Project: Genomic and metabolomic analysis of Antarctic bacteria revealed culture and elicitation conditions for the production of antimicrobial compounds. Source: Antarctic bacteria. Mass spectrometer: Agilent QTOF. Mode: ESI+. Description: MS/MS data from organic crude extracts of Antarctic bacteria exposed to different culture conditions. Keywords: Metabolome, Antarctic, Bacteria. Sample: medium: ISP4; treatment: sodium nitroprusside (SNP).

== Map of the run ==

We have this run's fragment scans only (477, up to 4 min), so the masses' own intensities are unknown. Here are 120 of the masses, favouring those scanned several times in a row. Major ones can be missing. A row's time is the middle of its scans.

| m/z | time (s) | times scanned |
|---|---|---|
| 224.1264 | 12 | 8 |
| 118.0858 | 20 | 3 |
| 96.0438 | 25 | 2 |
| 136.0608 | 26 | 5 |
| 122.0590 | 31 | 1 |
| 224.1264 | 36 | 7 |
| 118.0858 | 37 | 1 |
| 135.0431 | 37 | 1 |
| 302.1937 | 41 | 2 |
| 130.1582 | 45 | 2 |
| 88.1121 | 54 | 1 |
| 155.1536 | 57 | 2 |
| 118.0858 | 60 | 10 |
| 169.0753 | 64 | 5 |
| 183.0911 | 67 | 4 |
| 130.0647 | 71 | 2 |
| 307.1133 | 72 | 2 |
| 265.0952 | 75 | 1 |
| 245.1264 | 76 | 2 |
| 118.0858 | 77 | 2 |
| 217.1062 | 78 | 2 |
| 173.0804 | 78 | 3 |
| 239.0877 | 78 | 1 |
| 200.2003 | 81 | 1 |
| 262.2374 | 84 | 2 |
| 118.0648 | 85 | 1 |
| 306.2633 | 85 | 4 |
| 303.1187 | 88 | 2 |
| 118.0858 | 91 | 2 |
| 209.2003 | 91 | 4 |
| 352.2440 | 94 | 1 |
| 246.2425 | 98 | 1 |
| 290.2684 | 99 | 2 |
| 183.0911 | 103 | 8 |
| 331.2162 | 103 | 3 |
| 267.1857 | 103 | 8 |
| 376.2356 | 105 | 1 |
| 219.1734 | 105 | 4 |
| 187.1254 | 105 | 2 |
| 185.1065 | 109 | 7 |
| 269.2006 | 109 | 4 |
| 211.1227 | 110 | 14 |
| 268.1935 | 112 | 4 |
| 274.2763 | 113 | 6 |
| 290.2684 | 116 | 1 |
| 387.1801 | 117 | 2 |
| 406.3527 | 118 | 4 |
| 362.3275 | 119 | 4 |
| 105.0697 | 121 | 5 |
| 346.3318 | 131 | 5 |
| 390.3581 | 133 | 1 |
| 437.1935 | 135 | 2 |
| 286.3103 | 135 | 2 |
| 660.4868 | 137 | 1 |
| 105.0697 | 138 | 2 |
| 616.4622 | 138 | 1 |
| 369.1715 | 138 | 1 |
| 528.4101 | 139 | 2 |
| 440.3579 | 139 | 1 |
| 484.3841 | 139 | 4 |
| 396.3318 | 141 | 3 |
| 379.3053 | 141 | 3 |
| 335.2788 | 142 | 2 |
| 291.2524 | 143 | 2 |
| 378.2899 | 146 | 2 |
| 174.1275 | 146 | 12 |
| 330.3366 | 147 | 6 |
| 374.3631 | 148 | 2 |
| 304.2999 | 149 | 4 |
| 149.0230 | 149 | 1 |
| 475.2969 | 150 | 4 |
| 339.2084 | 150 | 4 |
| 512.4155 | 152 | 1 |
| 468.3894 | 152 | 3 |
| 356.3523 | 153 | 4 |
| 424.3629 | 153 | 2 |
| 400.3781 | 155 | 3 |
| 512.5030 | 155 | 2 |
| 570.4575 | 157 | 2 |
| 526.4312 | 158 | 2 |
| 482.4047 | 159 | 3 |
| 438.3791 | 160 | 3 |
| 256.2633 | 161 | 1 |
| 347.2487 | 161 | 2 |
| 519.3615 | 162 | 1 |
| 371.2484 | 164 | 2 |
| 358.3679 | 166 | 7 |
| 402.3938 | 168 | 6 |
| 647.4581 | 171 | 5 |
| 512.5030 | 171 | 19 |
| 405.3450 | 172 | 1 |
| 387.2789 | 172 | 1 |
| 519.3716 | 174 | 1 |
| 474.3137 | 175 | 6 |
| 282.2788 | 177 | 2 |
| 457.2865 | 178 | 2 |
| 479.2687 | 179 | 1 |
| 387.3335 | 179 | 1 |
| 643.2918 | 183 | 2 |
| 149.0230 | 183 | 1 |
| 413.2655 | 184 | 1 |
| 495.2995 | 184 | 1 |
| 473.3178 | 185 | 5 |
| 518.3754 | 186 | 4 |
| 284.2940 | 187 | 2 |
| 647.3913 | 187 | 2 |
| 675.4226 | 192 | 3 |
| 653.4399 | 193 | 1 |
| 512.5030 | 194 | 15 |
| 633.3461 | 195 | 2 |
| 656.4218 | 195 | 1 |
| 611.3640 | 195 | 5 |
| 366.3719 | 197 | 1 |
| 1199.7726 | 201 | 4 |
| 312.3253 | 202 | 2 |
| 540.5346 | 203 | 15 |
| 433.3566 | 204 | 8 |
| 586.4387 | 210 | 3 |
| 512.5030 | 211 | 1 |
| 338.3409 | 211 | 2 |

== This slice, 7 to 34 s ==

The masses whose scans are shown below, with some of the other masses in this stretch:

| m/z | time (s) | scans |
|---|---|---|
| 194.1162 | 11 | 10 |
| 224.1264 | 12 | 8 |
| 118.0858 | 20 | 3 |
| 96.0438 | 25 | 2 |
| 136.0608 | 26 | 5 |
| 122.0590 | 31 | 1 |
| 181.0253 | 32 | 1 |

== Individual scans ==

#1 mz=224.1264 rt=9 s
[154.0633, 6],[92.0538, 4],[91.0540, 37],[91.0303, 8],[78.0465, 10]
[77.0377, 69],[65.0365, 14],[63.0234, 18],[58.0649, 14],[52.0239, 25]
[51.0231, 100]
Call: Best ion formula, uncertain: C12H18NO3+. A better scan would help confirm this.
Fragment ions: m/z 51.0231 C4H3+ (C8H15NO3 lost); m/z 58.0649 C3H8N+ (C9H10O3 lost); m/z 63.0234 C5H3+ (C7H15NO3 lost); m/z 77.0377 C6H5+ (C6H13NO3 lost); m/z 91.0540 C7H7+ (C5H11NO3 lost); m/z 154.0633 C11H8N+

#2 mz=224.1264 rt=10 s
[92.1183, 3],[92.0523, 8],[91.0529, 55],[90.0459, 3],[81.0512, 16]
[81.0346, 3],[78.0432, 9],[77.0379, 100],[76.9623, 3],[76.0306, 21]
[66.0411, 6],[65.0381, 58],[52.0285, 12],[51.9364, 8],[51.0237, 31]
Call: Best ion formula, uncertain: C12H18NO3+. A better scan would help confirm this.
Fragment ions: m/z 51.0237 C4H3+ (C8H15NO3 lost); m/z 65.0381 C5H5+ (C7H13NO3 lost); m/z 77.0379 C6H5+ (C6H13NO3 lost); m/z 91.0529 C7H7+ (C5H11NO3 lost)

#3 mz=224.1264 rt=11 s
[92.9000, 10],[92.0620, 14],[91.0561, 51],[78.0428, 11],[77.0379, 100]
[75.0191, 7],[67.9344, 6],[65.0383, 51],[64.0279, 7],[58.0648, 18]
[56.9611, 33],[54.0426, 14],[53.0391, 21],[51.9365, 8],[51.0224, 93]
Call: The ion is C12H18NO3+. A better scan would help confirm this.
Fragment ions: m/z 51.0224 C4H3+ (C8H15NO3 lost); m/z 53.0391 C4H5+ (C8H13NO3 lost); m/z 58.0648 C3H8N+ (C9H10O3 lost); m/z 65.0383 C5H5+ (C7H13NO3 lost); m/z 77.0379 C6H5+ (C6H13NO3 lost)

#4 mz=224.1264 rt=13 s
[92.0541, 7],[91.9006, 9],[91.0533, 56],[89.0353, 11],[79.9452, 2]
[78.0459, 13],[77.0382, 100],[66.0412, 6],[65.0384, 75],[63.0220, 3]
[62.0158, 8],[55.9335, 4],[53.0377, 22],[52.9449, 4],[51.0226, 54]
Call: The ion is C12H18NO3+. A better scan would help confirm this.
Fragment ions: m/z 51.0226 C4H3+ (C8H15NO3 lost); m/z 53.0377 C4H5+ (C8H13NO3 lost); m/z 65.0384 C5H5+ (C7H13NO3 lost); m/z 77.0382 C6H5+ (C6H13NO3 lost); m/z 91.0533 C7H7+ (C5H11NO3 lost)

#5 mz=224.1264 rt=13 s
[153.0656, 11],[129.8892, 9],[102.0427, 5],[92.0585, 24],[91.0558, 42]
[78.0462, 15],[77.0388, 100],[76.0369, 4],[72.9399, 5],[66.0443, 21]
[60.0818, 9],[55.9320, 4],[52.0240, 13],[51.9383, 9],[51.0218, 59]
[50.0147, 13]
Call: The ion is C12H18NO3+. A better scan would help confirm this.
Fragment ions: m/z 51.0218 C4H3+ (C8H15NO3 lost); m/z 60.0818 C3H10N+ (C9H8O3 lost); m/z 77.0388 C6H5+ (C6H13NO3 lost)

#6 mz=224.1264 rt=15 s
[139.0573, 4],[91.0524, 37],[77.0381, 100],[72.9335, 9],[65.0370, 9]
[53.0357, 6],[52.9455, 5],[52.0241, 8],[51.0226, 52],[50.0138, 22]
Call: The ion is C12H18NO3+. A better scan would help confirm this.
Fragment ions: m/z 51.0226 C4H3+ (C8H15NO3 lost); m/z 65.0370 C5H5+ (C7H13NO3 lost); m/z 77.0381 C6H5+ (C6H13NO3 lost); m/z 91.0524 C7H7+ (C5H11NO3 lost)

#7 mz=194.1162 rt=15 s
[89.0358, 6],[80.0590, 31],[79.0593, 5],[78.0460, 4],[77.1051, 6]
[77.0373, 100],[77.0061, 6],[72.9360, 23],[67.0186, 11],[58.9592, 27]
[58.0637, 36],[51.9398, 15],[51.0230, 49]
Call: C11H16NO2+; most likely C11H15NO2 as [M+H]+. No structure assigned.
Fragment ions: m/z 51.0230 C4H3+ (C7H13NO2 lost); m/z 58.0637 C3H8N+ (C8H8O2 lost); m/z 67.0186 C4H3O+ (C7H13NO lost); m/z 77.0373 C6H5+ (C5H11NO2 lost)
Candidates for C11H15NO2 [M+H]+, with the chance of each: 3,4-Methylenedioxy-N-methylamphetamine (MDMA), CNC(C)Cc1ccc2c(c1)OCO2 (9%); 1,3-Benzodioxolylbutanamine, CCC(N)Cc1ccc2c(c1)OCO2 (5%); 2-butan-2-yl-6-(nitrosomethyl)phenol, CCC(C)c1cccc(CN=O)c1O (4%); something else (82%)

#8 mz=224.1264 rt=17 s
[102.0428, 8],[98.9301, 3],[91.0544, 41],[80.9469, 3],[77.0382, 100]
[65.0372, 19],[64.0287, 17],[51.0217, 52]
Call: The ion is C12H18NO3+. A better scan would help confirm this.
Fragment ions: m/z 51.0217 C4H3+ (C8H15NO3 lost); m/z 65.0372 C5H5+ (C7H13NO3 lost); m/z 77.0382 C6H5+ (C6H13NO3 lost); m/z 91.0544 C7H7+ (C5H11NO3 lost)

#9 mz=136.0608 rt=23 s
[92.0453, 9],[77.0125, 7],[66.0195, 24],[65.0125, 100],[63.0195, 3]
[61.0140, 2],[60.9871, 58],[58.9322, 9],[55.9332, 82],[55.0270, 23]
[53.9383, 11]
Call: Best ion formula, uncertain: C5H6N5+. Much of the strong signal is not assigned to this ion.

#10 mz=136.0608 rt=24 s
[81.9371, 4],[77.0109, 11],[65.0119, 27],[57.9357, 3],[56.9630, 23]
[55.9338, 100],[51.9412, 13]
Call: Best ion formula, uncertain: C5H6N5+. Much of the strong signal is not assigned to this ion.

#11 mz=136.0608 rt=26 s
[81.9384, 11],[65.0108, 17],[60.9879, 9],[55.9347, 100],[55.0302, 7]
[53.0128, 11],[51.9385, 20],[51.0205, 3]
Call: Best ion formula, uncertain: C5H6N5+. Much of the strong signal is not assigned to this ion.

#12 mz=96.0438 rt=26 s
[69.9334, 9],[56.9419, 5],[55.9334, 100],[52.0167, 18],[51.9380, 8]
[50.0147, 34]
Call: Best ion formula, uncertain: C5H6NO+. Much of the strong signal is not assigned to this ion.

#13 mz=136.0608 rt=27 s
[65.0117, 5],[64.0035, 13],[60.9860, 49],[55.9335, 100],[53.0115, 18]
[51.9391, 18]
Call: Best ion formula, uncertain: C5H6N5+. Much of the strong signal is not assigned to this ion.

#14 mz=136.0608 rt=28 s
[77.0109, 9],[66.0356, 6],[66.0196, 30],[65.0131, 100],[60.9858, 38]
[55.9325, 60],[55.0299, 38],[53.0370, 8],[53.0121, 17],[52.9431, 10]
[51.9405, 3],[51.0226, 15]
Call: The ion is C5H6N5+.
Fragment ions: m/z 53.0121 C2HN2+ (C3H5N3 lost); m/z 55.0299 C2H3N2+ (C3H3N3 lost); m/z 65.0131 C3HN2+ (C2H5N3 lost)

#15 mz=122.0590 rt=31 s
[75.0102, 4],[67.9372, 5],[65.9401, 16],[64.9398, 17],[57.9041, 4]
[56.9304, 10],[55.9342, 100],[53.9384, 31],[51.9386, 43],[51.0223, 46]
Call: Best ion formula, uncertain: C7H8NO+. Much of the strong signal is not assigned to this ion.

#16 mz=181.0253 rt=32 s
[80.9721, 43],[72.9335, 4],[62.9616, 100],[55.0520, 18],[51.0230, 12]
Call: Best ion formula, uncertain: C5H10O5P+.
Fragment ions: m/z 51.0230 C4H3+; m/z 80.9721 H2O3P+ (C5H8O2 lost)

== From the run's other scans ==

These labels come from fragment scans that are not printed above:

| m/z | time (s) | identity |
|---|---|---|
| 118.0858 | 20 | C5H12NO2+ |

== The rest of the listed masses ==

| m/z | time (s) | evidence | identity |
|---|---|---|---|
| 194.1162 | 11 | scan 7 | probably C11H15NO2 [M+H]+ |
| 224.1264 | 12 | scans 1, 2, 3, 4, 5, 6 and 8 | tentatively C12H18NO3+ |
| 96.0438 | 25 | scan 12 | tentatively C5H6NO+ (the spectrum may be mixed) |
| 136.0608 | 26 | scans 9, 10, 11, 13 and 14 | tentatively C5H6N5+ (the spectrum may be mixed) |
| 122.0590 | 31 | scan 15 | tentatively C7H8NO+ (the spectrum may be mixed) |
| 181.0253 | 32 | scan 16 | tentatively C5H10O5P+ |